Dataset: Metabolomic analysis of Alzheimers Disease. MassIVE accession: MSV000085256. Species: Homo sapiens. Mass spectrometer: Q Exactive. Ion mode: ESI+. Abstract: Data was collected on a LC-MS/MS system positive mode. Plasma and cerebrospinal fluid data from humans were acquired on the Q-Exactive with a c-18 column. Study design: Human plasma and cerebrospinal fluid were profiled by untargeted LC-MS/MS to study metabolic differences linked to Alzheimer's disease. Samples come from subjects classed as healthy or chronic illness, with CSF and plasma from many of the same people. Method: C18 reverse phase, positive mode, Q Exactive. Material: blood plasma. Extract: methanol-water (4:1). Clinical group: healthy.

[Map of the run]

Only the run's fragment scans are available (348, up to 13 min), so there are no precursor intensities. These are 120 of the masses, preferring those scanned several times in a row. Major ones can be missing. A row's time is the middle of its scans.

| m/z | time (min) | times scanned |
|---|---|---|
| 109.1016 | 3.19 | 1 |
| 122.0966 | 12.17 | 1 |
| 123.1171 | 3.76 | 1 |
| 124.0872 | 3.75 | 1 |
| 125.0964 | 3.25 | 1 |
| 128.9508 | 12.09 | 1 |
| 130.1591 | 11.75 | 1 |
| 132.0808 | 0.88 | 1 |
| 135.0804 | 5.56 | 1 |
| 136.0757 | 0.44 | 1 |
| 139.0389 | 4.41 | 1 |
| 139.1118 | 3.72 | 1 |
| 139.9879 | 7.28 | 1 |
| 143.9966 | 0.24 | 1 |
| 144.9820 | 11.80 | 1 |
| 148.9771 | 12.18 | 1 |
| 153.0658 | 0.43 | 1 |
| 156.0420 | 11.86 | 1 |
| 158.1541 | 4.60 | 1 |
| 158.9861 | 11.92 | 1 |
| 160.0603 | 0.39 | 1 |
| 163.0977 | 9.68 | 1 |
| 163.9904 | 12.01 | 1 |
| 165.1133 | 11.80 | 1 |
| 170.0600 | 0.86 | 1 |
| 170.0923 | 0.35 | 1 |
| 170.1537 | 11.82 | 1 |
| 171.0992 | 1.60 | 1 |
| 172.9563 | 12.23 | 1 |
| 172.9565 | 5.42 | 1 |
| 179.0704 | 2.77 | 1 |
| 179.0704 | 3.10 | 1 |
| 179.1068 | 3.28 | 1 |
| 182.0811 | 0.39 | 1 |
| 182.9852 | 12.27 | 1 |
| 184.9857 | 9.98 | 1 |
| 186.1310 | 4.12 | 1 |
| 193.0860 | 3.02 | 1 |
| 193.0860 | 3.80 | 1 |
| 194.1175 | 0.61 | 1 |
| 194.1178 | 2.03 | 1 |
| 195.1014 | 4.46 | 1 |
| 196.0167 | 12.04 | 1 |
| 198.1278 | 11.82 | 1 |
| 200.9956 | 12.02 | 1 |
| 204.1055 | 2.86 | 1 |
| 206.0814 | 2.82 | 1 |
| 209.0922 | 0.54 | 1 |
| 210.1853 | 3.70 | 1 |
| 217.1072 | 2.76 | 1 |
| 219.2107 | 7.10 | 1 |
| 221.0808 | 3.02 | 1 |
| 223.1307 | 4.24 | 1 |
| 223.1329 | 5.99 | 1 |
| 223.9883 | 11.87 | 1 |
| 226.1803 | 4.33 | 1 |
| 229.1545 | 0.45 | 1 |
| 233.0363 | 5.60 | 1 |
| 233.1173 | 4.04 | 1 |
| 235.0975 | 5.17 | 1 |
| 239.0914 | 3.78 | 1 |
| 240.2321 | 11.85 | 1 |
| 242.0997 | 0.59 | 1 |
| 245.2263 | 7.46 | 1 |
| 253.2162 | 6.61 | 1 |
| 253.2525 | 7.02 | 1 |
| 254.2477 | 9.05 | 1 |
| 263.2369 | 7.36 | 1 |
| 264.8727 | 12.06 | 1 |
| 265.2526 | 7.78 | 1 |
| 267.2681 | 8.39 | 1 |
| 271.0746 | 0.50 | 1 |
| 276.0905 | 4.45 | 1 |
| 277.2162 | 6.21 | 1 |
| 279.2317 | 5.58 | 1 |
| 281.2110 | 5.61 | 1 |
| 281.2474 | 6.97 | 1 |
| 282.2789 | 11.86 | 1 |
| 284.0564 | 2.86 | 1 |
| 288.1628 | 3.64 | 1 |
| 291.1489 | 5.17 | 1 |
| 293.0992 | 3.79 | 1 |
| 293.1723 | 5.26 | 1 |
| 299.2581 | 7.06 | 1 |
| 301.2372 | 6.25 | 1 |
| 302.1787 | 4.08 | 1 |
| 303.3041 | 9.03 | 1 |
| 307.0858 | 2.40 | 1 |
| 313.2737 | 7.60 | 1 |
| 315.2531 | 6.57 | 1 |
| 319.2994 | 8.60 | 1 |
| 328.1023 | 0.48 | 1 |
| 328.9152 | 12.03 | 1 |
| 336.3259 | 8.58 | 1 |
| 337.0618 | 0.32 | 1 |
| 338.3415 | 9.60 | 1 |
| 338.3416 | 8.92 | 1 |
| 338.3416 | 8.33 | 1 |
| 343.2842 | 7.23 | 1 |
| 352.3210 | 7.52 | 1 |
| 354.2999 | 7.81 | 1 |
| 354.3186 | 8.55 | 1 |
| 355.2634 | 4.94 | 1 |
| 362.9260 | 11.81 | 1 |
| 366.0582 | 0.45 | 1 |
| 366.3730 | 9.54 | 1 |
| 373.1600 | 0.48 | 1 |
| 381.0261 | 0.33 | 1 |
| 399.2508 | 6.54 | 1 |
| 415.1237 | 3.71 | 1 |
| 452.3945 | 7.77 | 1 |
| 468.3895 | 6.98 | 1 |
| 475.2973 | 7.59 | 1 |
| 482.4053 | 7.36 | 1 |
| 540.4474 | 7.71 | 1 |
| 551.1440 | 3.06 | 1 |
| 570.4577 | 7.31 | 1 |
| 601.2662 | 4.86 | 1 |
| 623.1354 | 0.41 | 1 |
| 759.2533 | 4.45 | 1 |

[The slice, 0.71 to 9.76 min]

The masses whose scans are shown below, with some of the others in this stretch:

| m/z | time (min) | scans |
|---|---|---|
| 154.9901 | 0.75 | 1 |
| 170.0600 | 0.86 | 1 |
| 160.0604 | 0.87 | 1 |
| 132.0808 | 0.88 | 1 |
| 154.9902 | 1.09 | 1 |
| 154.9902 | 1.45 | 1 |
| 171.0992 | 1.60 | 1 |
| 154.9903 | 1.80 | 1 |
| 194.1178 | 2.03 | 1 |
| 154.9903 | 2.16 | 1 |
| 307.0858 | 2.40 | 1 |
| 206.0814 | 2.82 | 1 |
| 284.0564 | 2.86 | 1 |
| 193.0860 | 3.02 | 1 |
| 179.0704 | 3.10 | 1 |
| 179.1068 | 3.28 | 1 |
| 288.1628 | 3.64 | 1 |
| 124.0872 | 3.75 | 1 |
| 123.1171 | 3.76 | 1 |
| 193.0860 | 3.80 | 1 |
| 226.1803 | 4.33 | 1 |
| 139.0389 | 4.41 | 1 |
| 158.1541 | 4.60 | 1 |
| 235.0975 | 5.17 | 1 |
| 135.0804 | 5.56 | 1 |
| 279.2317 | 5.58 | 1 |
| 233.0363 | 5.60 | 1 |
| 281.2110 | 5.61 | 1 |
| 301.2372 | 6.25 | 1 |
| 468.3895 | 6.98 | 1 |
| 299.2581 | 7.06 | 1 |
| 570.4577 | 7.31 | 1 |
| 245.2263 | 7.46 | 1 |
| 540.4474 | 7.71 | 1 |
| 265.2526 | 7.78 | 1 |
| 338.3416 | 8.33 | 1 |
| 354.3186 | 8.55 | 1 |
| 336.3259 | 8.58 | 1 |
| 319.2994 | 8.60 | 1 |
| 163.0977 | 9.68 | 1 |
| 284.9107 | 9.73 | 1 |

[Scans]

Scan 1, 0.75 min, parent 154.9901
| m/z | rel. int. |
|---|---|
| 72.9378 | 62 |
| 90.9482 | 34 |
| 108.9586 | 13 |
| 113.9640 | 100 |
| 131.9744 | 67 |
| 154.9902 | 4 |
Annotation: Reads as inorganic or metal-containing ion.

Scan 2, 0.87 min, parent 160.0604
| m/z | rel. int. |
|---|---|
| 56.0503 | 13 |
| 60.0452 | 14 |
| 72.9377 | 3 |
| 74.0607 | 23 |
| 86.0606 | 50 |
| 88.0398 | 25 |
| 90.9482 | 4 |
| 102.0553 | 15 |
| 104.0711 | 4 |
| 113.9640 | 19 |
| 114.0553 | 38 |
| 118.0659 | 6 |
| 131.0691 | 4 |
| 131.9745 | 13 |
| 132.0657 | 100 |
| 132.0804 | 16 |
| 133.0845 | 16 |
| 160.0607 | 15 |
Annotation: Ion formula C6H10NO4+; adduct and structure open.
Chance of each structure:
N-(2-hydroxyethyl)iminodiacetic acid, O=C(O)CN(CCO)CC(=O)O as [M+H-H2O]+ (0.24)
2-(2-oxomorpholin-4-yl)acetic acid, O=C(O)CN1CCOC(=O)C1 as [M+H]+ (0.14)
4-(2-hydroxyethyl)morpholine-2,5-dione, O=C1CN(CCO)C(=O)CO1 as [M+H]+ (0.03)
O=C1CN(CCO)CC(=O)O1 as [M+H]+ (in silico) (0.03)
none of these (0.56)
Assigned peaks:
m/z 56.0503 C3H6N+
m/z 60.0452 C2H6NO+
m/z 74.0607 C3H8NO+ loss of C3H2O3
m/z 86.0606 C4H8NO+ loss of C2H2O3
m/z 88.0398 C3H6NO2+ loss of C3H4O2
m/z 102.0553 C4H8NO2+ loss of C2H2O2
m/z 114.0553 C5H8NO2+ loss of CH2O2
m/z 132.0657 C5H10NO3+ loss of CO
m/z 160.0607 precursor

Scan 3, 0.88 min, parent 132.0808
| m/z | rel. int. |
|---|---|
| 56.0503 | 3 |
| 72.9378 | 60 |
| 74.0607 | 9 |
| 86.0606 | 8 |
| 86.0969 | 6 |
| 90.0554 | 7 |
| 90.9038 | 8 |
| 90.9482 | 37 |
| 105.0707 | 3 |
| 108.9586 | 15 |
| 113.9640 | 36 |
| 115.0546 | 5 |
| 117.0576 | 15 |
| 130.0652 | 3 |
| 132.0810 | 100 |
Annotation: Ion formula C9H10N+; adduct and structure open. Some main peaks are unassigned, so the spectrum may be mixed.

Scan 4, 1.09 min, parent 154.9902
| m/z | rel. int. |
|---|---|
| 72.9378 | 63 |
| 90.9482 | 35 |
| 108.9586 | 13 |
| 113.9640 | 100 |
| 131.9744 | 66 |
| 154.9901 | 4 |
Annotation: Reads as inorganic or metal-containing ion.

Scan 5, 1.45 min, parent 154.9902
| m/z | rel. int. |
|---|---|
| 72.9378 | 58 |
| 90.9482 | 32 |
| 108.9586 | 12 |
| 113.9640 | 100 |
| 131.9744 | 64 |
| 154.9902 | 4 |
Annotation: Reads as inorganic or metal-containing ion.

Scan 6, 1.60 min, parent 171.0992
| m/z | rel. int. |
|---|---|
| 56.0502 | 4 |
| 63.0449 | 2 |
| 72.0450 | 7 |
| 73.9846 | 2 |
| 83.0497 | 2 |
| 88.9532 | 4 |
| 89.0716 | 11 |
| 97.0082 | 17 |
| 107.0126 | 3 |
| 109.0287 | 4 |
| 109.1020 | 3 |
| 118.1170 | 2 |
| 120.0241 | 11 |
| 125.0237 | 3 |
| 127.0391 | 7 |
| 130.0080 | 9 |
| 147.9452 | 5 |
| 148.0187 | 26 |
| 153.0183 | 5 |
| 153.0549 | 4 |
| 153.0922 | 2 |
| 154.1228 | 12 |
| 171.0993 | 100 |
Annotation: Not annotated.

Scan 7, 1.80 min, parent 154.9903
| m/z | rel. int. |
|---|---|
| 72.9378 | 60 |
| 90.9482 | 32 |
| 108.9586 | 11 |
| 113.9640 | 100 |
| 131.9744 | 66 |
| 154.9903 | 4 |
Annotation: Reads as inorganic or metal-containing ion.

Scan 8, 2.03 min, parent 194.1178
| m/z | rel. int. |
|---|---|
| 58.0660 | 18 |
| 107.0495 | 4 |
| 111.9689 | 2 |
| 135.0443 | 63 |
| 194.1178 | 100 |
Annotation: [M]+ of C11H16NO2; best candidate, uncertain: (4-carboxyphenyl)methyl-trimethylazanium, C[N+](C)(C)Cc1ccc(C(=O)O)cc1.
Chance of each structure for C11H16NO2 [M]+:
(4-carboxyphenyl)methyl-trimethylazanium, C[N+](C)(C)Cc1ccc(C(=O)O)cc1 (0.58)
(3-carboxyphenyl)methyl-trimethylazanium, C[N+](C)(C)Cc1cccc(C(=O)O)c1 (0.06)
none of these (0.36)
Assigned peaks:
m/z 58.0660 C3H8N+
m/z 107.0495 C7H7O+ loss of C4H9NO
m/z 135.0443 C8H7O2+ loss of C3H9N
m/z 194.1178 precursor

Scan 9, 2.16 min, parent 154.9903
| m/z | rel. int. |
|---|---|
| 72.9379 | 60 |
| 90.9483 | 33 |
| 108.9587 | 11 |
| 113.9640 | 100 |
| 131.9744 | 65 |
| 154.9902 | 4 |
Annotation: Reads as inorganic or metal-containing ion.

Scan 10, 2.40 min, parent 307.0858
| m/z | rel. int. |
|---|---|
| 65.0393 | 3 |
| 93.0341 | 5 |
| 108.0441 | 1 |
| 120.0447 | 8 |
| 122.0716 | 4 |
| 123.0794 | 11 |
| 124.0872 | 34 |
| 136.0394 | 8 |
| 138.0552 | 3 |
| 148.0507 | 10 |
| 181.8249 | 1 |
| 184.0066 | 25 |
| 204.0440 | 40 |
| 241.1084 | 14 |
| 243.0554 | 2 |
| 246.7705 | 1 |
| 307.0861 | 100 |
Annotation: [M+H]+ of C13H14N4O3S, probably Cc1cc(C)nc(NS(=O)(=O)c2ccc(NC=O)cc2)n1.
Chance of each structure for C13H14N4O3S [M+H]+:
Cc1cc(C)nc(NS(=O)(=O)c2ccc(NC=O)cc2)n1 (0.73)
none of these (0.27)
Assigned peaks:
m/z 65.0393 C5H5+
m/z 93.0341 C6H5O+
m/z 120.0447 C7H6NO+
m/z 122.0716 C6H8N3+
m/z 123.0794 C6H9N3+•
m/z 124.0872 C6H10N3+
m/z 136.0394 C7H6NO2+
m/z 138.0552 C7H8NO2+
m/z 148.0507 C7H6N3O+
m/z 184.0066 C7H6NO3S+
m/z 204.0440 C6H10N3O3S+
m/z 241.1084 C13H13N4O+ loss of H2O2S
m/z 243.0554 C8H11N4O3S+ loss of C5H4
m/z 307.0861 precursor

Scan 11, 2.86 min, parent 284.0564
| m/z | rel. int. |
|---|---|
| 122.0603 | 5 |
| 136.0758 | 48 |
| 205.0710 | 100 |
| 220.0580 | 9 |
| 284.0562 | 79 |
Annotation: [M+H]+ of C10H12F3NO3S; best candidate, uncertain: Cc1c(OCC(F)(F)F)ccnc1CS(C)(=O)=O.
Chance of each structure for C10H12F3NO3S [M+H]+:
Cc1c(OCC(F)(F)F)ccnc1CS(C)(=O)=O (0.56)
Cc1c(OCC(F)(F)F)ccnc1CS(=O)CO (0.08)
none of these (0.36)
Assigned peaks:
m/z 122.0603 C7H8NO+
m/z 136.0758 C8H10NO+
m/z 205.0710 C9H10F3NO+•
m/z 220.0580 C9H9F3NO2+ loss of CH4OS
m/z 284.0562 precursor

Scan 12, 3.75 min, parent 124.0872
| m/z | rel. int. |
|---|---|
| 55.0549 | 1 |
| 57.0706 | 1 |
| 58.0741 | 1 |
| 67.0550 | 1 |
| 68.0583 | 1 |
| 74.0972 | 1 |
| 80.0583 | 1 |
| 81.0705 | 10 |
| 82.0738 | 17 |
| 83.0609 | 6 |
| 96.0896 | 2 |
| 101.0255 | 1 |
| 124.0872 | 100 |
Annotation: Ion formula C6H10N3+; adduct and structure open.

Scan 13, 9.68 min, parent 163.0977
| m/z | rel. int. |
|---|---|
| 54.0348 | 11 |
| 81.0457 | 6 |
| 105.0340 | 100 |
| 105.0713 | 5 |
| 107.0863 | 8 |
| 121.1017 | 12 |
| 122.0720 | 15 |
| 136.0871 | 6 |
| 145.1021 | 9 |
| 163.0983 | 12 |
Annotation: Tentative composition C8H11N4+. Some main peaks are unassigned, so the spectrum may be mixed.

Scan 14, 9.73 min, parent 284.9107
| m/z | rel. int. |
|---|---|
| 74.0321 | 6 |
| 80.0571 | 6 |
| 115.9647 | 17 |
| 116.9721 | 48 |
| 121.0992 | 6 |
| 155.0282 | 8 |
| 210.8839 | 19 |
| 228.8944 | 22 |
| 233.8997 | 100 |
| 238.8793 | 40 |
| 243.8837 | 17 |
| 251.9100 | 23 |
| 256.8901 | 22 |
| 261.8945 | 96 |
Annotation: Reads as inorganic or metal-containing ion.

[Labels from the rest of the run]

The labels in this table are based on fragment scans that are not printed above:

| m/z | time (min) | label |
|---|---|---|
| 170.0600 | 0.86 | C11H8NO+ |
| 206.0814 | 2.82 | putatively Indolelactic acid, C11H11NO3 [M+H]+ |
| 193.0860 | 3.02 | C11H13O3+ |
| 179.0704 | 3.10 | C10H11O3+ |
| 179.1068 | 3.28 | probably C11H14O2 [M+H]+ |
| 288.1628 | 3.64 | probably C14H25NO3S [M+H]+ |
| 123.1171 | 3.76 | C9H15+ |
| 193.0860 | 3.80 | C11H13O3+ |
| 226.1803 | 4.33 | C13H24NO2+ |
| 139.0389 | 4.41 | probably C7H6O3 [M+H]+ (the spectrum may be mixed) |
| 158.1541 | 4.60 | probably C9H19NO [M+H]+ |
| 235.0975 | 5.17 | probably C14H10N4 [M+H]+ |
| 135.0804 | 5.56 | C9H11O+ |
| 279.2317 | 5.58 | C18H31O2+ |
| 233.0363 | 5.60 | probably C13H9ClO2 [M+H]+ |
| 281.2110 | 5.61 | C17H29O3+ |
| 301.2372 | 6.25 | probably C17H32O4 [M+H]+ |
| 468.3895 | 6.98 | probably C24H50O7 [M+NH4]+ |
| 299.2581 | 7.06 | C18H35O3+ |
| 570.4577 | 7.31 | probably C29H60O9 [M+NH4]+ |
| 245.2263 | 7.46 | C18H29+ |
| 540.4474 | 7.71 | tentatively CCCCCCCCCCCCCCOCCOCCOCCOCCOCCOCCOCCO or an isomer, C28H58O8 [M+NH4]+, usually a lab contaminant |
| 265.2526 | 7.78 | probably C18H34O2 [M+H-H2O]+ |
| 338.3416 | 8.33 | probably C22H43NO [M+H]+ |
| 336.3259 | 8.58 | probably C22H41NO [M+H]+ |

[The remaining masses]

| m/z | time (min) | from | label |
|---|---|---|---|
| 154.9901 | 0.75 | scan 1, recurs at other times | probably an inorganic or metal-containing ion (perhaps background, or a peak's tail) |
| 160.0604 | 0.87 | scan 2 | C6H10NO4+ |
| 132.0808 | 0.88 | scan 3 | probably C9H10N+ (the spectrum may be mixed) |
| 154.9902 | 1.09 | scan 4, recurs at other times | probably an inorganic or metal-containing ion (perhaps background, or a peak's tail) |
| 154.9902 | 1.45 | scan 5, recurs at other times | probably an inorganic or metal-containing ion (perhaps background, or a peak's tail) |
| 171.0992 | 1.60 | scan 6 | unknown |
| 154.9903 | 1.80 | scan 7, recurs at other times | probably an inorganic or metal-containing ion (perhaps background, or a peak's tail) |
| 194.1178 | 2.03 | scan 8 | tentatively (4-carboxyphenyl)methyl-trimethylazanium, C11H16NO2 [M]+, usually a lab contaminant |
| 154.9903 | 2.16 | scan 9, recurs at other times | probably an inorganic or metal-containing ion (perhaps background, or a peak's tail) |
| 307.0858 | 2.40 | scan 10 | likely Cc1cc(C)nc(NS(=O)(=O)c2ccc(NC=O)cc2)n1, C13H14N4O3S [M+H]+ |
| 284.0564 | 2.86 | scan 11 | tentatively Cc1c(OCC(F)(F)F)ccnc1CS(C)(=O)=O, C10H12F3NO3S [M+H]+ |
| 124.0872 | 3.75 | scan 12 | probably C6H10N3+ |
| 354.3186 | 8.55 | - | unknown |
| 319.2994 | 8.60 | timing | probably [M+H-NH3]+ of the molecule that gives 336.3259 (C22H41NO) |
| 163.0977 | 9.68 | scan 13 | tentatively C8H11N4+ (the spectrum may be mixed) |
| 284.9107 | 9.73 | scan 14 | probably an inorganic or metal-containing ion |

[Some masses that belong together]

- At 8.58 min, 2 masses probably come from one molecule, C22H41NO: 336.3259 [M+H]+ and 319.2994 [M+H-NH3]+.